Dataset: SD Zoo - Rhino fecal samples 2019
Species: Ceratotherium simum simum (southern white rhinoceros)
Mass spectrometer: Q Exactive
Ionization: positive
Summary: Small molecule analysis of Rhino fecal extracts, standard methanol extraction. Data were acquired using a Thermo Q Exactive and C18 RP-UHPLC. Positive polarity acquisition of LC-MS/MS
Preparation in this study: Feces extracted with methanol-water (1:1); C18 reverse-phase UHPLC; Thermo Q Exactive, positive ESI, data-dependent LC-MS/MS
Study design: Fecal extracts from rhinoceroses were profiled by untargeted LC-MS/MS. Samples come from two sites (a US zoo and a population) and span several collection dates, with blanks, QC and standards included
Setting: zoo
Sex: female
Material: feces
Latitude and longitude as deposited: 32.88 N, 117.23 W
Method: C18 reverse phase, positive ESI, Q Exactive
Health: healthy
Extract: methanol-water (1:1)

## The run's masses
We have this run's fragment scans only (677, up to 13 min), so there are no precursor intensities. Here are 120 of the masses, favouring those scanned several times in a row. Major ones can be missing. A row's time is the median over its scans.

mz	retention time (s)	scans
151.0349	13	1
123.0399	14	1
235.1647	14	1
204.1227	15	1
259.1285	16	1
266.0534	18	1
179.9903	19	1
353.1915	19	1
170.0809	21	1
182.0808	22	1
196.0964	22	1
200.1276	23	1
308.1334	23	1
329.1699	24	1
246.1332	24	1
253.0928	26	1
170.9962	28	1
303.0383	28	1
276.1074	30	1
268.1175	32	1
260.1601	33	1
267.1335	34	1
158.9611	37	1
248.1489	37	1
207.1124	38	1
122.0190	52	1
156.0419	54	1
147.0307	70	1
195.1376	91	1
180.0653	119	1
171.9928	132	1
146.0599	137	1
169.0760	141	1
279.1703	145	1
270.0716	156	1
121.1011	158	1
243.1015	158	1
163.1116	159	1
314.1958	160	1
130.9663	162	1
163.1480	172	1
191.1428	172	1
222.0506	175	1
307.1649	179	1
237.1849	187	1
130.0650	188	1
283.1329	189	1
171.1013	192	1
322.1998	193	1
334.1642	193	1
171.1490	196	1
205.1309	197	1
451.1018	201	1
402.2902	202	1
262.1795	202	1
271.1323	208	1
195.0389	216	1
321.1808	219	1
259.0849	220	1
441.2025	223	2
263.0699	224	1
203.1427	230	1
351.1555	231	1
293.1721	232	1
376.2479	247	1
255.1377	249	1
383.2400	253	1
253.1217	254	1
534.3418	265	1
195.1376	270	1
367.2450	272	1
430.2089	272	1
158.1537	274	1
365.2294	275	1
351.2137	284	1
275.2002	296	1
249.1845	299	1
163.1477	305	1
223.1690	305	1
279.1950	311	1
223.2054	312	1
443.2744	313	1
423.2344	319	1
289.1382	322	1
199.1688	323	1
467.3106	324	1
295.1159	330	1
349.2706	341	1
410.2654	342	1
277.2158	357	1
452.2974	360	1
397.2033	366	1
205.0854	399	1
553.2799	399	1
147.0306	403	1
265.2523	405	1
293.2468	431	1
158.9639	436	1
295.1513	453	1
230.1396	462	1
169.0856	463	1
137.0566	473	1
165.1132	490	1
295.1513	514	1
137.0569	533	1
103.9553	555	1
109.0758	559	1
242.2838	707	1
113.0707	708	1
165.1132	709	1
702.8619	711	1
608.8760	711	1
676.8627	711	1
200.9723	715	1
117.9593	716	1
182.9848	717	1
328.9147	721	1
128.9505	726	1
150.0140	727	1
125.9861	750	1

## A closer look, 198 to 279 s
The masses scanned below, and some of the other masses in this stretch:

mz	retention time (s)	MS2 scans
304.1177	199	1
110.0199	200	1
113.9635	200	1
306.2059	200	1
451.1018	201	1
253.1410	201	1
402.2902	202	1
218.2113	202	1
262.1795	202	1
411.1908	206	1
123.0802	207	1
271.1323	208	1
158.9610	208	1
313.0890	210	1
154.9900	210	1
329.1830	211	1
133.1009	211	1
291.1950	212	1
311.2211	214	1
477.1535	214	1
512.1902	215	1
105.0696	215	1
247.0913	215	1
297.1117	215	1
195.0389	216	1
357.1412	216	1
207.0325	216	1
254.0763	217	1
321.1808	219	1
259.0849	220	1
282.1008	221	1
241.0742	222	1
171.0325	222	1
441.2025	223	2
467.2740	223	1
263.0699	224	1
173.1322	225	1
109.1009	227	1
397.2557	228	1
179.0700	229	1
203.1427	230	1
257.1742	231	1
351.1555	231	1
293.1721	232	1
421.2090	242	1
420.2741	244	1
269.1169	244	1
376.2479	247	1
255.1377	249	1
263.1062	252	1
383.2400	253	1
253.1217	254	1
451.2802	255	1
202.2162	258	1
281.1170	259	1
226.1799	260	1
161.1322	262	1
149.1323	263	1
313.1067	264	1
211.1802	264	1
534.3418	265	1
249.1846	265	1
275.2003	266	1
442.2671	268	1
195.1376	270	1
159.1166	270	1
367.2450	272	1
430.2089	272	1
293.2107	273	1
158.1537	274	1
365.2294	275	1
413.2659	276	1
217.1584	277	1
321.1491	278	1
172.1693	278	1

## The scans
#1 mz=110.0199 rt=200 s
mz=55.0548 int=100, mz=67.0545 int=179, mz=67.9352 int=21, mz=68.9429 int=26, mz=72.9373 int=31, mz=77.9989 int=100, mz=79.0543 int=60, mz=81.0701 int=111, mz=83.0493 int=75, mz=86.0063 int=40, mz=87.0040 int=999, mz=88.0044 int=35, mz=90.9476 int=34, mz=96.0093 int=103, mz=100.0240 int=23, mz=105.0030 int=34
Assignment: Reads as inorganic or metal-containing ion. A better scan would help confirm this.

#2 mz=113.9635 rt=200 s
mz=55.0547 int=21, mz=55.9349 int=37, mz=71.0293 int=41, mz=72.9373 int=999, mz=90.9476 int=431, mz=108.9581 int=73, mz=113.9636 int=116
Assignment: Reads as iron adduct ion (FeC2H4NO+).

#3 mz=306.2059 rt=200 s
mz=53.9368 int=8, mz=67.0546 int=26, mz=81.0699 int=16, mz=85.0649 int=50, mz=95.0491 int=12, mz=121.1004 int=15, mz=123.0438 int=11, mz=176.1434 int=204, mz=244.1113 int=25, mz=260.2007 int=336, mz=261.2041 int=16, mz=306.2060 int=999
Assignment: Ion C18H28NO3+, likely [M+H]+ of C18H27NO3; structure open.
Peaks:
  306.2060 C18H28NO3+ precursor
  260.2007 C17H26NO+ (CH2O2 lost)
  176.1434 C12H18N+
  121.1004 C9H13+
  85.0649 C5H9O+
  81.0699 C6H9+
  67.0546 C5H7+

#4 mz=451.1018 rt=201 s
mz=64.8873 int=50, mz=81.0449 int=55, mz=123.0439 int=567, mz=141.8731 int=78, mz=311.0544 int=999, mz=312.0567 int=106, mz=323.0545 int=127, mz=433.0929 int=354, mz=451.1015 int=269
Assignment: Ion C24H19O9+, likely [M+H]+ of C24H18O9; structure open.
Peaks:
  451.1015 C24H19O9+ precursor
  323.0545 C18H11O6+
  311.0544 C17H11O6+
  123.0439 C7H7O2+

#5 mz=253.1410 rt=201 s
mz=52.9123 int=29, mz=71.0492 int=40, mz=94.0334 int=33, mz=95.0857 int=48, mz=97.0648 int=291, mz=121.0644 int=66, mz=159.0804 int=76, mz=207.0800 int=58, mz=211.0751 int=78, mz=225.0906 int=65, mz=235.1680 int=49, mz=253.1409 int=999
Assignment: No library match. No confident formula. Fragments with one fitting formula: 97.0648 C6H9O+, 95.0857 C7H11+, 71.0492 C4H7O+.

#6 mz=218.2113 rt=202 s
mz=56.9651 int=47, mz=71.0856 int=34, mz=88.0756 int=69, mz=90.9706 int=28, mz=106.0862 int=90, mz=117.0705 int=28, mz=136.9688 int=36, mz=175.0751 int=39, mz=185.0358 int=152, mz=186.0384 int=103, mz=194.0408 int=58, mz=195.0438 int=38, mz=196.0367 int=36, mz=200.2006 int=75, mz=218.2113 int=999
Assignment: Ion formula C12H28NO2+; adduct and structure open.

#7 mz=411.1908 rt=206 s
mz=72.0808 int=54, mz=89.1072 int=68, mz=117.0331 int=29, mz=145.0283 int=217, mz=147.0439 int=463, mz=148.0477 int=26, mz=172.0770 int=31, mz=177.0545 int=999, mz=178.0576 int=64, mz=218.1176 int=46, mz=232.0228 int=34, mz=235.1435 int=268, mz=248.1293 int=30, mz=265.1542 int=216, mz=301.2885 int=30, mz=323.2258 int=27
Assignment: Likely COc1cc(C=CC(=O)NCCCCNC(=O)C=Cc2ccc(O)cc2)ccc1O (C23H26N2O5, [M+H]+). Likely class: Cinnamic acids and derivatives.
Possible structures for C23H26N2O5 [M+H]+ (probability):
  COc1cc(C=CC(=O)NCCCCNC(=O)C=Cc2ccc(O)cc2)ccc1O, p=0.72
  Coumaroyl feruloylputrescine, COc1cc(C=CC(=O)N(CCCCN)C(=O)C=Cc2ccc(O)cc2)ccc1O, p=0.04
  other, p=0.24
Peaks:
  265.1542 C14H21N2O3+
  235.1435 C13H19N2O2+ (piece *NCCCCNC(=O)C=Cc1ccc(O)cc1)
  218.1176 C13H16NO2+ (piece *CCCCNC(=O)C=Cc1ccc(O)cc1)
  177.0545 C10H9O3+ feruloyl acylium
  147.0439 C9H7O2+ coumaroyl acylium
  145.0283 C9H5O2+
  89.1072 C4H13N2+
  72.0808 C4H10N+

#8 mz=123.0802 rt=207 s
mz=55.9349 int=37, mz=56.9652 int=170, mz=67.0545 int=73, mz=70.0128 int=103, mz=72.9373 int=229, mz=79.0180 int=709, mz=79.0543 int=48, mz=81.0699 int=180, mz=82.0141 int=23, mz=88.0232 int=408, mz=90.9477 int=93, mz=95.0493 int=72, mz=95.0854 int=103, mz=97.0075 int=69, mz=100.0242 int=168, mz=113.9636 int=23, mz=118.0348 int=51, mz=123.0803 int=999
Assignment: Ion C8H11O+, likely [M+H]+ of C8H10O; structure open.

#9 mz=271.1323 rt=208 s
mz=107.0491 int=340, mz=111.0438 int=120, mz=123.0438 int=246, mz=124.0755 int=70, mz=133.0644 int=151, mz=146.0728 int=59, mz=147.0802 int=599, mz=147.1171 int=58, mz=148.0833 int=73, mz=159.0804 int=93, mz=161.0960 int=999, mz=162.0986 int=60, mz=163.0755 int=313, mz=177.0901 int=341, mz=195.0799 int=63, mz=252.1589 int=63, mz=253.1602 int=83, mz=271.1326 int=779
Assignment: Ion C17H19O3+, likely [M+H]+ of C17H18O3; structure open.
Peaks:
  271.1326 C17H19O3+ precursor
  195.0799 C14H11O+ (C3H8O2 lost)
  177.0901 C11H13O2+ (C6H6O lost)
  163.0755 C10H11O2+
  161.0960 C11H13O+
  159.0804 C11H11O+
  147.1171 C11H15+
  147.0802 C10H11O+
  133.0644 C9H9O+
  123.0438 C7H7O2+
  111.0438 C6H7O2+
  107.0491 C7H7O+

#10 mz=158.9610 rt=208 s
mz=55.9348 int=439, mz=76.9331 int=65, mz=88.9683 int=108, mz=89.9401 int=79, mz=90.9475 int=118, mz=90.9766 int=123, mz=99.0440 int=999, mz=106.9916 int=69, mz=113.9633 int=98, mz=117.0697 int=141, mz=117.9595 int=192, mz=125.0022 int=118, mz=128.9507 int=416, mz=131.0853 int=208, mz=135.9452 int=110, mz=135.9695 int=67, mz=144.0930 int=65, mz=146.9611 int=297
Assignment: Reads as inorganic or metal-containing ion.

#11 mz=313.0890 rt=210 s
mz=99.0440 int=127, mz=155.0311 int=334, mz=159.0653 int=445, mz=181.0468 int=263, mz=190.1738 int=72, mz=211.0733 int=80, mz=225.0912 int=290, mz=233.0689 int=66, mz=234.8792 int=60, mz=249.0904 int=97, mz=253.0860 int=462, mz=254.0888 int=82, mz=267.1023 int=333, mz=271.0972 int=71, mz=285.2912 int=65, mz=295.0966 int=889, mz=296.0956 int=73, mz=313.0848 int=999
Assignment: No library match. No confident formula. Losses from the precursor: C5H8O4 to 181.0468. Fragments with one fitting formula: 159.0653 C7H11O4+, 99.0440 C5H7O2+.

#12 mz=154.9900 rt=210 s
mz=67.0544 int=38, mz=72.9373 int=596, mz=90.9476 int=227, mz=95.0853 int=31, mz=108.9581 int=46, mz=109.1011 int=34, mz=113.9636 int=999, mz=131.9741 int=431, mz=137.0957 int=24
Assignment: Reads as inorganic or metal-containing ion.

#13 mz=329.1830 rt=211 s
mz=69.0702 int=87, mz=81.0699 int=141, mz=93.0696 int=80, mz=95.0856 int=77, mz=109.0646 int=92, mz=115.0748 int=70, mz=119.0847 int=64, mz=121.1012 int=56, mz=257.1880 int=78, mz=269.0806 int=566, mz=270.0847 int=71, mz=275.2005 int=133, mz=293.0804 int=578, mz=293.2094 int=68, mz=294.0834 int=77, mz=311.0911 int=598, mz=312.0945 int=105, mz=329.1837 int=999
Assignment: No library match. No confident formula. Fragments with one fitting formula: 121.1012 C9H13+, 109.0646 C7H9O+, 95.0856 C7H11+, 93.0696 C7H9+, 81.0699 C6H9+, 69.0702 C5H9+.

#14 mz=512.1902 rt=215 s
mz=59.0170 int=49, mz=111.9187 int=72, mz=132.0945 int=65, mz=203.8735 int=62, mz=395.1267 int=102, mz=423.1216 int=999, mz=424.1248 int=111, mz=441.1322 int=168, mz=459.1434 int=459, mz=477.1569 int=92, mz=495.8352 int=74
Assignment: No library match. Formula candidates: C27H30NO9+ 0.56. Under C27H30NO9+: assigned ions: 459.1434 C27H23O7+, 441.1322 C27H21O6+, 423.1216 C27H19O5+, 395.1267 C26H19O4+.

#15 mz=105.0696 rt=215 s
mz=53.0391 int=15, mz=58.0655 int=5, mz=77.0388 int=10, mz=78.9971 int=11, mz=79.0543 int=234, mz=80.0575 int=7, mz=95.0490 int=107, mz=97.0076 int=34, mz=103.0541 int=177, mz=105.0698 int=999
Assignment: Ion formula C8H9+; adduct and structure open.

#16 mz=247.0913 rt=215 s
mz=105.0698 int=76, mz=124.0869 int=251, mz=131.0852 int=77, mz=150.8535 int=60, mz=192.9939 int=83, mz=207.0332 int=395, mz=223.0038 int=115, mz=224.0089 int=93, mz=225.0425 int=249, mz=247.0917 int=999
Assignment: Reads as siloxane background ion.

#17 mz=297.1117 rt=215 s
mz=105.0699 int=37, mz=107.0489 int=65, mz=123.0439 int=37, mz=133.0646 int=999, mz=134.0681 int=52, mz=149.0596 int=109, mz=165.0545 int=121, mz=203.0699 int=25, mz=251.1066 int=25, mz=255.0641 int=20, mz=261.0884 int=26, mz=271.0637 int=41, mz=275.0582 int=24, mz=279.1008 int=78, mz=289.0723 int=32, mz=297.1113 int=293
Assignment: Level 3: related to the [M+H-H2O]+ ion of Enterolactone, O=C1OCC(Cc2cccc(O)c2)C1Cc1cccc(O)c1, with +O (+15.9949 Da). Ion formula C18H17O4+. Likely change: an extra oxygen (hydroxylated or oxidized form). The scaffold is a hypothesis.
Peaks:
  297.1113 C18H17O4+ precursor
  279.1008 C18H15O3+ (H2O lost)
  251.1066 C17H15O2+ (CH2O2 lost)
  165.0545 C9H9O3+
  149.0596 C9H9O2+
  133.0646 C9H9O+
  123.0439 C7H7O2+
  107.0489 C7H7O+
  105.0699 C8H9+

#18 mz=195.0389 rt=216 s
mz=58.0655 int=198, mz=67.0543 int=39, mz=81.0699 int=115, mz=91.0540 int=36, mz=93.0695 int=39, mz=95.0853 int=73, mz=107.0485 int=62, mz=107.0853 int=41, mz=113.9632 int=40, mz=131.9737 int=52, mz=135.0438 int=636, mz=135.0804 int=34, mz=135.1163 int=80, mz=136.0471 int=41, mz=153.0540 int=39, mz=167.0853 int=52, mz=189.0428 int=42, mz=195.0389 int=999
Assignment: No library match. No confident formula.

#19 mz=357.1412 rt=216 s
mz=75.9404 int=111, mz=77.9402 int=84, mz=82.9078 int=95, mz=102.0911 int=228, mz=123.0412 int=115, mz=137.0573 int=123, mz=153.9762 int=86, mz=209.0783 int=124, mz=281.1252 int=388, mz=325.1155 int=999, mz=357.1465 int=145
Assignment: Ion C17H22N2NaO5+, likely [M+Na]+ of C17H22N2O5; structure open. A better scan would help confirm this.
Peaks:
  325.1155 C16H18N2NaO4+ (CH4O lost)
  281.1252 C15H18N2NaO2+ (C2H4O3 lost)
  209.0783 C9H14NaO4+
  137.0573 C6H10NaO2+
  123.0412 C5H8NaO2+
  102.0911 C5H12NO+

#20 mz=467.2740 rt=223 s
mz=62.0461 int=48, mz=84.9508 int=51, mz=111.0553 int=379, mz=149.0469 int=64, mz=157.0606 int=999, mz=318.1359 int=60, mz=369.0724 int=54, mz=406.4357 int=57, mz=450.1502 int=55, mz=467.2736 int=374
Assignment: Best ion formula, uncertain: C24H39N2O7+. This ion alone may not settle the call.
Peaks:
  467.2736 C24H39N2O7+ precursor
  157.0606 C6H9N2O3+
  111.0553 C5H7N2O+

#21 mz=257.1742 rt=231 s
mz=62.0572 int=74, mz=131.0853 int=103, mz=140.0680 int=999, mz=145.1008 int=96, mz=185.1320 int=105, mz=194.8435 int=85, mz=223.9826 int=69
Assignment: Best ion formula, uncertain: C14H25O4+. This ion alone may not settle the call. Much of the strong signal is not assigned to this ion.

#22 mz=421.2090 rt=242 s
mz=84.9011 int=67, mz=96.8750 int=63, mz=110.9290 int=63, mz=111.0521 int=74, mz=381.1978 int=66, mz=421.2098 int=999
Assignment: Best ion formula, uncertain: C23H30N2NaO4+.

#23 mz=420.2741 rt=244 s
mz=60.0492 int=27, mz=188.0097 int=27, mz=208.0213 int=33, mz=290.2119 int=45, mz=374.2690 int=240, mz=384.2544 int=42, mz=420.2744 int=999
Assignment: Ion formula C24H38NO5+; adduct and structure open.
Possible structures for C24H37NO5 [M+H]+ (probability):
  Aspochalasin E, CC1=CC2C=C(C)C(C)C3C(CC(C)C)NC(=O)C23C(=O)CC(O)C(O)C(O)CC1, p=0.18
  other, p=0.82
Peaks:
  420.2744 C24H38NO5+ precursor
  374.2690 C23H36NO3+ (CH2O2 lost)
  290.2119 C18H28NO2+

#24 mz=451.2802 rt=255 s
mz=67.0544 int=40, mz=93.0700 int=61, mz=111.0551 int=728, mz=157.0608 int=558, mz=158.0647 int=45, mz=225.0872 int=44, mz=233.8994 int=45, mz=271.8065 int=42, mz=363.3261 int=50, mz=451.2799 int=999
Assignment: Ion formula C24H39N2O6+; adduct and structure open. A better scan would help confirm this.
Peaks:
  451.2799 C24H39N2O6+ precursor
  225.0872 C10H13N2O4+
  157.0608 C6H9N2O3+
  111.0551 C5H7N2O+
  93.0700 C7H9+
  67.0544 C5H7+

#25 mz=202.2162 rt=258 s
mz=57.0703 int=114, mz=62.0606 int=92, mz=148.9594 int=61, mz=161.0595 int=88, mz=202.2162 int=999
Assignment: Ion formula C12H28NO+; adduct and structure open.
Possible structures for C12H27NO [M+H]+ (probability):
  2-(8-methylnonoxy)ethanamine, CC(C)CCCCCCCOCCN, p=0.07
  2-(7-methylnonoxy)ethanamine, CCC(C)CCCCCCOCCN, p=0.04
  other, p=0.89
Peaks:
  202.2162 C12H28NO+ precursor
  62.0606 C2H8NO+
  57.0703 C4H9+

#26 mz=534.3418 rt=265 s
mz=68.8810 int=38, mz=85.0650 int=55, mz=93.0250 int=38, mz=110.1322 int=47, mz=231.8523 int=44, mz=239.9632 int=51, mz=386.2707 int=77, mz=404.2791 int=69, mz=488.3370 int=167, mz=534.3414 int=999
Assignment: Best ion formula, uncertain: C30H48NO7+.

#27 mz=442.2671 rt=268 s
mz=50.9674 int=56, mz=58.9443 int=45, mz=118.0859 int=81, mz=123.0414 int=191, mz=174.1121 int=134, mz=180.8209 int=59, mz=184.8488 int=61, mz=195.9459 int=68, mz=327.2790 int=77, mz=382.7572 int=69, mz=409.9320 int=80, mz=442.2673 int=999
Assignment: Ion C23H37N3NaO4+, likely [M+Na]+ of C23H37N3O4; structure open. This ion alone may not settle the call.
Peaks:
  442.2673 C23H37N3NaO4+ precursor
  327.2790 C22H35N2+
  174.1121 C8H16NO3+
  123.0414 C5H8NaO2+
  118.0859 C5H12NO2+

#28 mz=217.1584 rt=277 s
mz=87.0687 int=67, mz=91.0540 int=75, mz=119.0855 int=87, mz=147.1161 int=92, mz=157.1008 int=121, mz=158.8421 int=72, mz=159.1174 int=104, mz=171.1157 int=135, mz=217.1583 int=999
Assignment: Ion formula C15H21O+; adduct and structure open.
Possible structures (probability):
  4,4,7,11-tetramethylcycloundeca-2,5,6,10-tetraen-1-one, CC1=C=CC(C)(C)C=CC(=O)C(C)=CCC1 as [M+H]+, p=0.09
  Alternaterpenoid A, CC1=CC(=O)C2(C)CCCC(C)(CO)C23CC13 as [M+H-H2O]+, p=0.04
  other, p=0.87
Peaks:
  217.1583 C15H21O+ precursor
  171.1157 C13H15+ (C2H6O lost)
  159.1174 C12H15+ (C3H6O lost)
  157.1008 C12H13+ (C3H8O lost)
  147.1161 C11H15+ (C4H6O lost)
  119.0855 C9H11+ (C6H10O lost)
  91.0540 C7H7+

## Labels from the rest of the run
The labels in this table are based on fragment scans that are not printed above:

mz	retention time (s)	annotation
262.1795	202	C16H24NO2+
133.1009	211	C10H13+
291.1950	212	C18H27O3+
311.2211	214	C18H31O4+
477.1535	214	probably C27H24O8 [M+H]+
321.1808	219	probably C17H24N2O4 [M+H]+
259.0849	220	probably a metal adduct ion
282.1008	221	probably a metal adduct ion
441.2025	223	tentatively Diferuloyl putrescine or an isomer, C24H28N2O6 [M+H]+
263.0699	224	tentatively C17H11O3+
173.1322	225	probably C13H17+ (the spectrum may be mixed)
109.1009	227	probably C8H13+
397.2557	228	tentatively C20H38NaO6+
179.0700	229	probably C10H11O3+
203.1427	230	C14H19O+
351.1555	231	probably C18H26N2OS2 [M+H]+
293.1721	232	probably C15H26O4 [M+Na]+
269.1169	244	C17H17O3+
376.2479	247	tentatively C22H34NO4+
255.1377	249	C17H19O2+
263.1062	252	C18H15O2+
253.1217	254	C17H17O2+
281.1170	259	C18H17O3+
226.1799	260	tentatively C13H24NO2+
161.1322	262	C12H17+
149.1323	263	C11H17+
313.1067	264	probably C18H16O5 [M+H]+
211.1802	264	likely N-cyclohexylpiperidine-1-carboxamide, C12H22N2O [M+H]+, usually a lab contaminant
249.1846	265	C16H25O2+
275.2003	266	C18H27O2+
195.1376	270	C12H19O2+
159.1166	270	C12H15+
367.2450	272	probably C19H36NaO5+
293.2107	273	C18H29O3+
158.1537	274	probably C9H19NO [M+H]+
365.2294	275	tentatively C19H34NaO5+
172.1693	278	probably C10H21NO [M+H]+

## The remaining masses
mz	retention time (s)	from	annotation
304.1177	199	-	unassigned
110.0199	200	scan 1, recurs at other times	probably an inorganic or metal-containing ion (perhaps background, or a peak's tail)
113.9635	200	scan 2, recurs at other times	probably an iron adduct ion (perhaps background, or a peak's tail)
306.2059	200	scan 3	probably C18H27NO3 [M+H]+
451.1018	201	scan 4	probably C24H18O9 [M+H]+
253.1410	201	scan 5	unassigned
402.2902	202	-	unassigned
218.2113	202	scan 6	probably C12H28NO2+
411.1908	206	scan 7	likely COc1cc(C=CC(=O)NCCCCNC(=O)C=Cc2ccc(O)cc2)ccc1O, C23H26N2O5 [M+H]+
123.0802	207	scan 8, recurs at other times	probably C8H10O [M+H]+ (perhaps background, or a peak's tail)
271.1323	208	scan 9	probably C17H18O3 [M+H]+
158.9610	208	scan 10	probably an inorganic or metal-containing ion
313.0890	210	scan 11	unassigned
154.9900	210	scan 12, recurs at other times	probably an inorganic or metal-containing ion (perhaps background, or a peak's tail)
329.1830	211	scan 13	unassigned
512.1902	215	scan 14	unassigned
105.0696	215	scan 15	probably C8H9+
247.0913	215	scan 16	probably a siloxane background ion
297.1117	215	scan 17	C18H17O4+
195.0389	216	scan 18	unassigned
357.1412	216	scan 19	probably C17H22N2O5 [M+Na]+
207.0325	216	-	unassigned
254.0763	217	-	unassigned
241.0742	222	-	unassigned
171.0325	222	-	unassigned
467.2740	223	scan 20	tentatively C24H39N2O7+
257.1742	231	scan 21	tentatively C14H25O4+ (the spectrum may be mixed)
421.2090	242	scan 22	tentatively C23H30N2NaO4+
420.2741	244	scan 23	C24H38NO5+
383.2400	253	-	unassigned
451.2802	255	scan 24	probably C24H39N2O6+
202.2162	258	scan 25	C12H28NO+
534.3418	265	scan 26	tentatively C30H48NO7+
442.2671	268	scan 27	probably C23H37N3O4 [M+Na]+
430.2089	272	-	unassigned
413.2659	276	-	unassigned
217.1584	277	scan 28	C15H21O+
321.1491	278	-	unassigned